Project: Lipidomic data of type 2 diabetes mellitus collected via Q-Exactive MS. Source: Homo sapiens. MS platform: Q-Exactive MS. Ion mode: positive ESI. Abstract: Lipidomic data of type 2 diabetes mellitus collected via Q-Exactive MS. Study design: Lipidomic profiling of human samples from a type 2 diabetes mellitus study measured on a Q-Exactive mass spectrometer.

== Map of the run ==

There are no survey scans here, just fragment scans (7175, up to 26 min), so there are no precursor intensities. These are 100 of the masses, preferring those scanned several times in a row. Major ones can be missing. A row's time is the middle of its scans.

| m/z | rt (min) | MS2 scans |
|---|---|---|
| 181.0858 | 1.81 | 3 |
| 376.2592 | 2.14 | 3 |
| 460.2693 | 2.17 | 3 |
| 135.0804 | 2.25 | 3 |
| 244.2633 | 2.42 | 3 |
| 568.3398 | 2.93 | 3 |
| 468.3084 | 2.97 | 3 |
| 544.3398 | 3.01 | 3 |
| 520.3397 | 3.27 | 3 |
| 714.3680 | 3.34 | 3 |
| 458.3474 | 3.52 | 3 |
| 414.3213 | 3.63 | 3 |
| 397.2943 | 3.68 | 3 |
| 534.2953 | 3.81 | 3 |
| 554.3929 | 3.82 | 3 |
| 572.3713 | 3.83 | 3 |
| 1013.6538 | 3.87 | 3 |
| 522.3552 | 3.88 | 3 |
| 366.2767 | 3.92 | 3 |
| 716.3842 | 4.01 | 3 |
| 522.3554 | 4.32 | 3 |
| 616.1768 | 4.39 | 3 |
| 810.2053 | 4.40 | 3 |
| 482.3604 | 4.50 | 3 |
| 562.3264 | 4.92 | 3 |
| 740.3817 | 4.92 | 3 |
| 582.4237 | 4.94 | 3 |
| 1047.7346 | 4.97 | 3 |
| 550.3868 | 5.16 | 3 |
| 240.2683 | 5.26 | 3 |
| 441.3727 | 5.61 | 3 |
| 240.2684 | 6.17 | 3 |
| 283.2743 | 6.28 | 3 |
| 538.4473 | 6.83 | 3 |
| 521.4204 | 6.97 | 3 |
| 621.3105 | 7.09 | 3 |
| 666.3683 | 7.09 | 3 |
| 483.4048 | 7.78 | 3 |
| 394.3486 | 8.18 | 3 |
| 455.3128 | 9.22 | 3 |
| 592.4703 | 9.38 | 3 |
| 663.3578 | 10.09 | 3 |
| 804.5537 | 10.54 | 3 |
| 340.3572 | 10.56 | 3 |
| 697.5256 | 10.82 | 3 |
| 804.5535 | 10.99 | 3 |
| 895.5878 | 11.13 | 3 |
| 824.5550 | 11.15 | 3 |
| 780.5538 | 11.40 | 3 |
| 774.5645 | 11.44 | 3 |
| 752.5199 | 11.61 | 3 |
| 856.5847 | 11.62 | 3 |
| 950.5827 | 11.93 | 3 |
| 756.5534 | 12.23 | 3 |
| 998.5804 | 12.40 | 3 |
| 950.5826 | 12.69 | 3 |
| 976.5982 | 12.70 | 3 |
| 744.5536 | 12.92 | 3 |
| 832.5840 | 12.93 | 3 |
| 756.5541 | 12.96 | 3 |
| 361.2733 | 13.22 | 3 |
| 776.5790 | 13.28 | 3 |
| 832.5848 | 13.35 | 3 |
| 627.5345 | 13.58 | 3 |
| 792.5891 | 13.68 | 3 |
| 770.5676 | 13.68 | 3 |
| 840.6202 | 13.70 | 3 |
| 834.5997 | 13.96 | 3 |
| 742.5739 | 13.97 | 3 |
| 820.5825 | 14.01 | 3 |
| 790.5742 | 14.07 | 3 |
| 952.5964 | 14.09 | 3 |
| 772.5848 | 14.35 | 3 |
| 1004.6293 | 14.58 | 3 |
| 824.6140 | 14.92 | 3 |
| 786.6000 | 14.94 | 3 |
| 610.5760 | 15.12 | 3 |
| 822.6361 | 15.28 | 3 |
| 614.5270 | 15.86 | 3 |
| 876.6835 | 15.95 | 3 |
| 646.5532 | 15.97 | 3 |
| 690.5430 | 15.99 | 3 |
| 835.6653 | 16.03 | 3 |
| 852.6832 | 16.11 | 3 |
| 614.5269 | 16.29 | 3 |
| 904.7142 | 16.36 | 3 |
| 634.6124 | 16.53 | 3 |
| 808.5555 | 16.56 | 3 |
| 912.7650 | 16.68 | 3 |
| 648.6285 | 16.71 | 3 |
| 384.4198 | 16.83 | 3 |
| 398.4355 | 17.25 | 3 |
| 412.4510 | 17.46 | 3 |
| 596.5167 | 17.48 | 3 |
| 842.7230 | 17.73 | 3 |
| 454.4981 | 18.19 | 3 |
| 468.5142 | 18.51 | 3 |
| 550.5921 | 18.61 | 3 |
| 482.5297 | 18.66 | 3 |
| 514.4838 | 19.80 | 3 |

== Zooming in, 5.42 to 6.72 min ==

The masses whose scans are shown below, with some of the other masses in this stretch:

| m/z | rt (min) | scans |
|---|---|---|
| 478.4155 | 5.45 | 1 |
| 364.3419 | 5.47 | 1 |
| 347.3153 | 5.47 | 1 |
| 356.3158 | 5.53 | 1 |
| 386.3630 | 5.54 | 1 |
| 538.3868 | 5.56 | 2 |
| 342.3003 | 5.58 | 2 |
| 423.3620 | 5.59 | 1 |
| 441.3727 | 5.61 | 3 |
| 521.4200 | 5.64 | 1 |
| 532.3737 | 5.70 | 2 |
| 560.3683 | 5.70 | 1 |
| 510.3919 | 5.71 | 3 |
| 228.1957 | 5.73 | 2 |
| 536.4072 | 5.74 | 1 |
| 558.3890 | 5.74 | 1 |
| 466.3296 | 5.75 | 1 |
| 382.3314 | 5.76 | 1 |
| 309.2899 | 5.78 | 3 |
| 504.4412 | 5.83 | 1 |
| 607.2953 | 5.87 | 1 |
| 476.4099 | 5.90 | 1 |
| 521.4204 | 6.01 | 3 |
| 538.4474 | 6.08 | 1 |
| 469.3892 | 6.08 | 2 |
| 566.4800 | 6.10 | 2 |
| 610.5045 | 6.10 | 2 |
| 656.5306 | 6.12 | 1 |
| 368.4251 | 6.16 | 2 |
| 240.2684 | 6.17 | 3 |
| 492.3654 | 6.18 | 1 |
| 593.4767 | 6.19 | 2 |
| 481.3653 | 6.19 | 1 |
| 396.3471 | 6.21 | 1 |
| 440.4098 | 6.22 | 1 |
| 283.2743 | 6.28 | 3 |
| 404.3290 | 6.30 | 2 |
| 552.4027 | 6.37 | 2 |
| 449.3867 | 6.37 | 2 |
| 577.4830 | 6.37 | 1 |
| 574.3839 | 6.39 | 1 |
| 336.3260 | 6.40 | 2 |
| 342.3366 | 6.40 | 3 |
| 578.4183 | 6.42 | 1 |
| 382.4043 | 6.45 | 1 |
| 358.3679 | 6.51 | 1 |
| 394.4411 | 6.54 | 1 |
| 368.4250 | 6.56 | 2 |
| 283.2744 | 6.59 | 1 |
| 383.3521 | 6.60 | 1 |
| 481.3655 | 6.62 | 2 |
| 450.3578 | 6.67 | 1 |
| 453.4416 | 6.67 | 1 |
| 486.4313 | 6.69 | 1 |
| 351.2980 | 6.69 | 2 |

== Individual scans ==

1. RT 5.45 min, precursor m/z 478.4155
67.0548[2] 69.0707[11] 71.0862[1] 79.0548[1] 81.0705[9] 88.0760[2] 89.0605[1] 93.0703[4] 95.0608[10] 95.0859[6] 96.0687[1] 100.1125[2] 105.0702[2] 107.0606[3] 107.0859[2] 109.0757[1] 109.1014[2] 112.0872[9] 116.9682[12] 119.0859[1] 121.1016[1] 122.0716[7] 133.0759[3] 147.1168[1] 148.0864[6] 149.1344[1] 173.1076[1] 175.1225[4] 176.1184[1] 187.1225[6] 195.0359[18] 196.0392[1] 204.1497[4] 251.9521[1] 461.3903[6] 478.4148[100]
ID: Ion formula probably C32H52N3+.
Peak formulas, by exact mass: 67.0548: C5H7+ | 69.0707: C5H9+ | 71.0862: C5H11+ | 79.0548: C6H7+ | 81.0705: C6H9+ | 93.0703: C7H9+ | 95.0608: C5H7N2+ | 95.0859: C7H11+ | 100.1125: C6H14N+ | 105.0702: C8H9+ | 107.0606: C6H7N2+ | 107.0859: C8H11+ | 109.0757: C6H9N2+ | 109.1014: C8H13+ | 112.0872: C5H10N3+ | 119.0859: C9H11+ | 121.1016: C9H13+ | 122.0716: C6H8N3+ | 133.0759: C8H9N2+ | 147.1168: C11H15+ | 148.0864: C8H10N3+ | 173.1076: C11H13N2+ | 175.1225: C11H15N2+ | 176.1184: C10H14N3+ | 187.1225: C12H15N2+ | 204.1497: C12H18N3+ | 461.3903: C32H49N2+ loss of NH3 | 478.4148: precursor

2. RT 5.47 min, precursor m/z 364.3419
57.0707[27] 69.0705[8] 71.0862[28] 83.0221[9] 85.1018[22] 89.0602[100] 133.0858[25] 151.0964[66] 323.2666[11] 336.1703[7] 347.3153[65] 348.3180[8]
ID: [M+NH4]+ of C20H42O4; a weak lead is 2-[2-(2-tetradecoxyethoxy)ethoxy]ethanol, CCCCCCCCCCCCCCOCCOCCOCCO or something close to it. Likely class: Organooxygen compounds.
Chance of each structure for C20H42O4 [M+NH4]+: 2-[2-(2-tetradecoxyethoxy)ethoxy]ethanol, CCCCCCCCCCCCCCOCCOCCOCCO 35% | something else 65%
Peak formulas, by exact mass: 57.0707: C4H9+ | 69.0705: C5H9+ | 71.0862: C5H11+ | 85.1018: C6H13+ | 151.0964: C6H15O4+

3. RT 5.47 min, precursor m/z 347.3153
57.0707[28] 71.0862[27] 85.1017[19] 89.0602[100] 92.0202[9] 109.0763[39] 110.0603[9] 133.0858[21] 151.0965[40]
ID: Comes out with scan 2, and together they fit one molecule, C20H42O4, as [M+NH4]+ there and [M+H]+ here. So this ion is probably C20H43O4+.
Chance of each structure for C20H42O4 [M+H]+: 2-[2-(2-tetradecoxyethoxy)ethoxy]ethanol, CCCCCCCCCCCCCCOCCOCCOCCO 54% | something else 46%
Peak formulas, by exact mass: 57.0707: C4H9+ | 71.0862: C5H11+ | 85.1017: C6H13+ | 151.0965: C6H15O4+ loss of C14H28

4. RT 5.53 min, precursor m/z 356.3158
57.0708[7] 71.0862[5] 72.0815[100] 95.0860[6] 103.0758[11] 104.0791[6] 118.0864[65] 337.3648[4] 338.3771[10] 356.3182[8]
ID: Ion C21H42NO3+, likely [M+H]+ of C21H41NO3; structure open. Likely class: Carboxylic acids and derivatives.
Peak formulas, by exact mass: 57.0708: C4H9+ | 71.0862: C5H11+ | 72.0815: C4H10N+ | 95.0860: C7H11+ | 103.0758: C5H11O2+ | 118.0864: C5H12NO2+ | 356.3182: precursor

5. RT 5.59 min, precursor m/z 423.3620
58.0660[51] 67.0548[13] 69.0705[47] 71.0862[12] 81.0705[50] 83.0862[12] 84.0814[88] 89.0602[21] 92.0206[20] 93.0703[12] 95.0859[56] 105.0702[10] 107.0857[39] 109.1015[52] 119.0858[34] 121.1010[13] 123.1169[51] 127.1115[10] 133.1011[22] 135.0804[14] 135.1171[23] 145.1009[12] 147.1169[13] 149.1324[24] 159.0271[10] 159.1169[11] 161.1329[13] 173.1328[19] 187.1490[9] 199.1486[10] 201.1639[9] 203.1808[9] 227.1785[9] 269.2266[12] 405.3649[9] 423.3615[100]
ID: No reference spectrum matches. No formula scored well. Fragments with one fitting formula: 173.1328 C13H17+, 161.1329 C12H17+, 159.1169 C12H15+, 147.1169 C11H15+, 135.1171 C10H15+, 135.0804 C9H11O+, 133.1011 C10H13+, 123.1169 C9H15+, 121.1010 C9H13+, 119.0858 C9H11+, 109.1015 C8H13+, 107.0857 C8H11+, 105.0702 C8H9+, 95.0859 C7H11+, 93.0703 C7H9+, 89.0602 C4H9O2+, 84.0814 C5H10N+, 83.0862 C6H11+, 81.0705 C6H9+, 71.0862 C5H11+, 69.0705 C5H9+, 67.0548 C5H7+. Commonly read as 89.0602 (polyethylene glycol unit), 84.0814 (lysine or pipecolate immonium), though other structures fit.

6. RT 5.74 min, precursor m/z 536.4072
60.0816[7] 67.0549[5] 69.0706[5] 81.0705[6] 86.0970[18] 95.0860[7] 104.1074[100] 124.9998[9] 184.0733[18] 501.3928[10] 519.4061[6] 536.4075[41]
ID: Likely the lipid LPC O-20:1 (C28H58NO6P, [M+H]+).
Peak formulas, by exact mass: 60.0816: C3H10N+ | 67.0549: C5H7+ | 69.0706: C5H9+ | 81.0705: C6H9+ | 86.0970: C5H12N+ | 95.0860: C7H11+ | 104.1074: C5H14NO+ | 124.9998: C2H6O4P+ | 184.0733: C5H15NO4P+ | 536.4075: precursor

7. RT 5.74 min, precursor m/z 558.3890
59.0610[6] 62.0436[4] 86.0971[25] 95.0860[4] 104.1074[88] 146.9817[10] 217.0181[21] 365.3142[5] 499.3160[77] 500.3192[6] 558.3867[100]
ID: Elutes with scan 6, and the two masses fit one molecule, C28H58NO6P, as [M+H]+ there and [M+Na]+ here. So this ion is probably C28H58NNaO6P+.
Peak formulas, by exact mass: 86.0971: C5H12N+ | 104.1074: C5H14NO+ | 146.9817: C2H5NaO4P+ | 499.3160: C25H49NaO6P+ loss of C3H9N | 558.3867: precursor

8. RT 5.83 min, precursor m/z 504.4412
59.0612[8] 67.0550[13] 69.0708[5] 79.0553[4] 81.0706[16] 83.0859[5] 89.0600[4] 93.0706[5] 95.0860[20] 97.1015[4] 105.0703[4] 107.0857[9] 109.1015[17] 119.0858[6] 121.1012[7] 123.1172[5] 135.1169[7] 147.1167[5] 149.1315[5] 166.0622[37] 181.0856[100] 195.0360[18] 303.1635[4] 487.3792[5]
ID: Ion formula probably C32H58NO3+.
Peak formulas, by exact mass: 67.0550: C5H7+ | 69.0708: C5H9+ | 79.0553: C6H7+ | 81.0706: C6H9+ | 83.0859: C6H11+ | 93.0706: C7H9+ | 95.0860: C7H11+ | 97.1015: C7H13+ | 105.0703: C8H9+ | 107.0857: C8H11+ | 109.1015: C8H13+ | 119.0858: C9H11+ | 121.1012: C9H13+ | 123.1172: C9H15+ | 135.1169: C10H15+ | 147.1167: C11H15+ | 166.0622: C9H10O3+• | 181.0856: C10H13O3+

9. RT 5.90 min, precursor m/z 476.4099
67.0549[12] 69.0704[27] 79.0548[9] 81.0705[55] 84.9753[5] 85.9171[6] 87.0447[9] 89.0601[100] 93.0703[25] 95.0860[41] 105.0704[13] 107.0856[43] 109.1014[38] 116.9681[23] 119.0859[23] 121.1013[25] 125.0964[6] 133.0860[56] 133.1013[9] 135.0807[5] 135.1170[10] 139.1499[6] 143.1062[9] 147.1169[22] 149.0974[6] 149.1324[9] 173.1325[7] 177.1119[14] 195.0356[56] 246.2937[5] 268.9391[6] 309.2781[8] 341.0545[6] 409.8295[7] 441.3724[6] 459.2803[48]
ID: Ion C30H54NO3+, likely [M+NH4]+ of C30H50O3; structure open.
Peak formulas, by exact mass: 67.0549: C5H7+ | 69.0704: C5H9+ | 79.0548: C6H7+ | 81.0705: C6H9+ | 87.0447: C4H7O2+ | 93.0703: C7H9+ | 95.0860: C7H11+ | 105.0704: C8H9+ | 107.0856: C8H11+ | 109.1014: C8H13+ | 119.0859: C9H11+ | 121.1013: C9H13+ | 125.0964: C8H13O+ | 133.1013: C10H13+ | 135.0807: C9H11O+ | 135.1170: C10H15+ | 143.1062: C8H15O2+ | 147.1169: C11H15+ | 149.0974: C10H13O+ | 149.1324: C11H17+ | 173.1325: C13H17+

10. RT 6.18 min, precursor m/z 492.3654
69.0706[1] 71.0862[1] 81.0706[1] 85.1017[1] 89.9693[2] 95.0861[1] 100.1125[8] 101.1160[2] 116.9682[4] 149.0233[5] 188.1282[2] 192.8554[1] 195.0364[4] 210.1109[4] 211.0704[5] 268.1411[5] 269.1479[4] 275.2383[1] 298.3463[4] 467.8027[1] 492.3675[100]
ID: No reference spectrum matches. No formula scored well. Fragments with one fitting formula: 149.0233 C8H5O3+, 100.1125 C6H14N+, 95.0861 C7H11+, 85.1017 C6H13+, 81.0706 C6H9+, 71.0862 C5H11+. Commonly read as 149.0233 (phthalate), though other structures fit.

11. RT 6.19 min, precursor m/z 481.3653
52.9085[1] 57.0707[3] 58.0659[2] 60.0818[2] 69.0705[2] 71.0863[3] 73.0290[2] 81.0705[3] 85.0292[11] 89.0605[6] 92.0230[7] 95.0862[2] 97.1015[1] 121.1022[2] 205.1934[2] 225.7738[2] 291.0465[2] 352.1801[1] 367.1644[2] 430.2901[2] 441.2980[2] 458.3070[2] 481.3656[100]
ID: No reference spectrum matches. No formula scored well. Fragments with one fitting formula: 97.1015 C7H13+, 95.0862 C7H11+, 85.0292 C4H5O2+, 81.0705 C6H9+, 73.0290 C3H5O2+, 69.0705 C5H9+. Commonly read as 85.0292 (the acylcarnitine marker), though other structures fit.

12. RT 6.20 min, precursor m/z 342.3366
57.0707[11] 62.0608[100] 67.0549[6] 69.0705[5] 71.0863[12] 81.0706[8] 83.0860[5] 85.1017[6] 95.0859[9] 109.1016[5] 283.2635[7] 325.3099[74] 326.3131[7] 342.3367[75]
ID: [M+H]+ of NAE 19:0, C21H43NO2 (rule-based lipid annotation).
Peak formulas, by exact mass: 57.0707: C4H9+ | 62.0608: C2H8NO+ | 67.0549: C5H7+ | 69.0705: C5H9+ | 71.0863: C5H11+ | 81.0706: C6H9+ | 83.0860: C6H11+ | 85.1017: C6H13+ | 95.0859: C7H11+ | 109.1016: C8H13+ | 283.2635: C18H35O2+ loss of C3H9N | 342.3367: precursor

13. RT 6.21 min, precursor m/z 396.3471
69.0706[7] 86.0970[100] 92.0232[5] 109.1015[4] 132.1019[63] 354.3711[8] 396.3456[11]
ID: Ion C24H46NO3+, likely [M+H]+ of C24H45NO3; structure open. Likely class: Carboxylic acids and derivatives.
Peak formulas, by exact mass: 69.0706: C5H9+ | 86.0970: C5H12N+ | 109.1015: C8H13+ | 132.1019: C6H14NO2+ | 396.3456: precursor

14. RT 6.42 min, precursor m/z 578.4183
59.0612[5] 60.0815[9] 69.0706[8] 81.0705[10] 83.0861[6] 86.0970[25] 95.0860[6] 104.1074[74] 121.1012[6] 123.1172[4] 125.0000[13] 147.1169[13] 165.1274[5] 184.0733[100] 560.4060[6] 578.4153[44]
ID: lysophosphatidylcholine; LPC 22:1; C30H60NO7P; [M+H]+. Double-bond position and branching are not determined.
Peak formulas, by exact mass: 60.0815: C3H10N+ | 69.0706: C5H9+ | 81.0705: C6H9+ | 83.0861: C6H11+ | 86.0970: C5H12N+ | 95.0860: C7H11+ | 104.1074: C5H14NO+ | 121.1012: C9H13+ | 123.1172: C9H15+ | 125.0000: C2H6O4P+ | 147.1169: C11H15+ | 165.1274: C11H17O+ | 184.0733: C5H15NO4P+ | 578.4153: precursor

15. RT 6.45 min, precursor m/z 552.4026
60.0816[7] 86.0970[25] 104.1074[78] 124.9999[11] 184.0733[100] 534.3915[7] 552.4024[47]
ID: LPC 20:0, C28H58NO7P, [M+H]+; lysophosphatidylcholine by its class-specific fragments. The spectrum gives chain length, not branching or attachment site.
Peak formulas, by exact mass: 60.0816: C3H10N+ | 86.0970: C5H12N+ | 104.1074: C5H14NO+ | 124.9999: C2H6O4P+ | 184.0733: C5H15NO4P+ | 552.4024: precursor

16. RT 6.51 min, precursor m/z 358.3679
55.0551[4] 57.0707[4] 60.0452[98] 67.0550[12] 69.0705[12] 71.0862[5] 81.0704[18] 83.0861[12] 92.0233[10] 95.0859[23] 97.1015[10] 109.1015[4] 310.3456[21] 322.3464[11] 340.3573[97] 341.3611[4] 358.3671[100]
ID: Ion C22H48NO2+, likely [M+H]+ of C22H47NO2; structure open.
Peak formulas, by exact mass: 55.0551: C4H7+ | 57.0707: C4H9+ | 60.0452: C2H6NO+ | 67.0550: C5H7+ | 69.0705: C5H9+ | 71.0862: C5H11+ | 81.0704: C6H9+ | 83.0861: C6H11+ | 95.0859: C7H11+ | 97.1015: C7H13+ | 109.1015: C8H13+ | 340.3573: C22H46NO+ loss of H2O | 358.3671: precursor

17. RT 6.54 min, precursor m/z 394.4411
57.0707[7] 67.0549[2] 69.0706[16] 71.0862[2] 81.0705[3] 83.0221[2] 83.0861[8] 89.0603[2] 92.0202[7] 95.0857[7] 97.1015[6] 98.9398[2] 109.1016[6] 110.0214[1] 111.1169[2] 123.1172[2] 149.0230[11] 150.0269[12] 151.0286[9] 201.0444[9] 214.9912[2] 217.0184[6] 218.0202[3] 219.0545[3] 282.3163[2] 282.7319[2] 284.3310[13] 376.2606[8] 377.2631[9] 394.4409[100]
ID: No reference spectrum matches. No formula scored well. Fragments with one fitting formula: 123.1172 C9H15+, 111.1169 C8H15+, 109.1016 C8H13+, 97.1015 C7H13+, 95.0857 C7H11+, 89.0603 C4H9O2+, 83.0861 C6H11+, 81.0705 C6H9+, 71.0862 C5H11+, 67.0549 C5H7+. Commonly read as 89.0603 (polyethylene glycol unit), though other structures fit.

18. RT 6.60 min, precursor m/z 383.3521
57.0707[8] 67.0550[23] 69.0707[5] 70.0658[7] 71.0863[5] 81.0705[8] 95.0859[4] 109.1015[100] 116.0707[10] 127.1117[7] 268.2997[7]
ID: Ion C24H47O3+, likely [M+H]+ of C24H46O3; structure open.
Peak formulas, by exact mass: 57.0707: C4H9+ | 67.0550: C5H7+ | 69.0707: C5H9+ | 71.0863: C5H11+ | 81.0705: C6H9+ | 95.0859: C7H11+ | 109.1015: C8H13+ | 127.1117: C8H15O+

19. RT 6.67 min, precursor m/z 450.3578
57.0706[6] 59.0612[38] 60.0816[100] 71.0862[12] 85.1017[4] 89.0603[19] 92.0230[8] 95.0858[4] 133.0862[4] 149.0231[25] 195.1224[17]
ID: Ion formula C27H48NO4+; adduct and structure open. This ion alone may not settle the call.
Peak formulas, by exact mass: 57.0706: C4H9+ | 71.0862: C5H11+ | 85.1017: C6H13+ | 95.0858: C7H11+ | 149.0231: C8H5O3+

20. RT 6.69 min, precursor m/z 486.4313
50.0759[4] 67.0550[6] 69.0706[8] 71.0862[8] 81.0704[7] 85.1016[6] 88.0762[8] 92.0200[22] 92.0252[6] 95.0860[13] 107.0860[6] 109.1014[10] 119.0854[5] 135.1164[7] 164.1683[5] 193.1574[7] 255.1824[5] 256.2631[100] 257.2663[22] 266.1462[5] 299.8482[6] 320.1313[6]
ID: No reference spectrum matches. No formula scored well. Fragments with one fitting formula: 119.0854 C9H11+, 109.1014 C8H13+, 107.0860 C8H11+, 95.0860 C7H11+, 88.0762 C4H10NO+, 85.1016 C6H13+, 81.0704 C6H9+, 71.0862 C5H11+.

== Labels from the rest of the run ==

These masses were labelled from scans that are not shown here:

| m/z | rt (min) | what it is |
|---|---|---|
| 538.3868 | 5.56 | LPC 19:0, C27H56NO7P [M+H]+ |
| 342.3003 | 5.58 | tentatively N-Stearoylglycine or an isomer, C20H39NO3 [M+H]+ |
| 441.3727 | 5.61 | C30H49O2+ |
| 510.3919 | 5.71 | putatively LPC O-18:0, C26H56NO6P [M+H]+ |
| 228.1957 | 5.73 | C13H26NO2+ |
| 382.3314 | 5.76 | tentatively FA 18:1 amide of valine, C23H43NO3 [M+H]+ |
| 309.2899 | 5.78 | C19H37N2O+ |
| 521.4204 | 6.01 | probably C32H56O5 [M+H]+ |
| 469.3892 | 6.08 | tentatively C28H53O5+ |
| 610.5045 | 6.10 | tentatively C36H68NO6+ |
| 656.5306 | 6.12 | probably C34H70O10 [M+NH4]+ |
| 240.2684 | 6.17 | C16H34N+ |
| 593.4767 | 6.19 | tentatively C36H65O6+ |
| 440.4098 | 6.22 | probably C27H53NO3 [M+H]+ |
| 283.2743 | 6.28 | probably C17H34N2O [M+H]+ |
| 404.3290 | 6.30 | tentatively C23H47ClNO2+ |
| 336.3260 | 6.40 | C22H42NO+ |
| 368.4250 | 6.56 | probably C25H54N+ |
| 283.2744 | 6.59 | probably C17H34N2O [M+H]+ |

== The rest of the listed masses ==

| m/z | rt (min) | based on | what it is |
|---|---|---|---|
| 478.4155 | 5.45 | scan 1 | tentatively C32H52N3+ |
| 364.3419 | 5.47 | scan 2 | tentatively 2-[2-(2-tetradecoxyethoxy)ethoxy]ethanol or an isomer, C20H42O4 [M+NH4]+, usually a lab contaminant |
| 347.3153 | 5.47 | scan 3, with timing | probably [M+H]+ of the molecule that gives 364.3419 (tentatively 2-[2-(2-tetradecoxyethoxy)ethoxy]ethanol or an isomer), usually a lab contaminant |
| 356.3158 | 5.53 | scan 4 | probably C21H41NO3 [M+H]+ |
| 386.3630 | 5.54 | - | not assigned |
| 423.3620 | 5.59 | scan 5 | not assigned |
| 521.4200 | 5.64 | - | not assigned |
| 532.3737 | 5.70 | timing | probably [M+Na]+ of the molecule that gives 510.3919 (putatively LPC O-18:0) |
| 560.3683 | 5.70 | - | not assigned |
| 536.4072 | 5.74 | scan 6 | likely LPC O-20:1, C28H58NO6P [M+H]+ |
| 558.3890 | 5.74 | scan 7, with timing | probably [M+Na]+ of the molecule that gives 536.4072 (likely LPC O-20:1) |
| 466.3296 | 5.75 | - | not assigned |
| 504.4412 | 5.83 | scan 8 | tentatively C32H58NO3+ |
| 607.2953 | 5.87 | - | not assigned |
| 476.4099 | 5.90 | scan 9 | probably C30H50O3 [M+NH4]+ |
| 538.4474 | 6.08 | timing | probably [M+NH4]+ of the molecule that gives 521.4204 (C32H56O5) |
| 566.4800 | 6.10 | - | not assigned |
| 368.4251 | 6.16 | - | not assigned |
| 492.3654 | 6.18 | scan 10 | not assigned |
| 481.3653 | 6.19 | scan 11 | not assigned |
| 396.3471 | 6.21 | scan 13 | probably C24H45NO3 [M+H]+ |
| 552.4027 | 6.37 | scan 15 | LPC 20:0, C28H58NO7P [M+H]+ |
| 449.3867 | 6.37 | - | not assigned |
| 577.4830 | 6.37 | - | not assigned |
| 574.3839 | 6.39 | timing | probably [M+Na]+ of the molecule that gives 552.4027 (LPC 20:0) |
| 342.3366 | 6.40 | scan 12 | NAE 19:0, C21H43NO2 [M+H]+ |
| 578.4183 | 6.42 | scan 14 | LPC 22:1, C30H60NO7P [M+H]+ |
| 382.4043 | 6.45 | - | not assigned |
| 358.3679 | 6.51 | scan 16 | probably C22H47NO2 [M+H]+ |
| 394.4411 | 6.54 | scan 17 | not assigned |
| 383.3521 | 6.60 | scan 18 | probably C24H46O3 [M+H]+ |
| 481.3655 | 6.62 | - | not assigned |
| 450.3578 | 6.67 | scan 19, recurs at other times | probably C27H48NO4+ (perhaps background, or a peak's tail) |
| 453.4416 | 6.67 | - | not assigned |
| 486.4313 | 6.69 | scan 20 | not assigned |
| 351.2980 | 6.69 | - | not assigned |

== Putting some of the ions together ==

- At 5.47 min, 2 masses probably come from one molecule, tentatively 2-[2-(2-tetradecoxyethoxy)ethoxy]ethanol or an isomer (C20H42O4), usually a lab contaminant: 364.3419 [M+NH4]+ and 347.3153 [M+H]+.
- At 5.71 min, 2 masses probably come from one molecule, putatively LPC O-18:0 (C26H56NO6P): 510.3919 [M+H]+ and 532.3737 [M+Na]+.
- At 5.74 min, 2 masses probably come from one molecule, likely LPC O-20:1 (C28H58NO6P): 536.4072 [M+H]+ and 558.3890 [M+Na]+.
- At 6.01 min, 2 masses probably come from one molecule, C32H56O5: 521.4204 [M+H]+ and 538.4474 [M+NH4]+.
- At 6.37 min, 2 masses probably come from one molecule, LPC 20:0 (C28H58NO7P): 552.4027 [M+H]+ and 574.3839 [M+Na]+.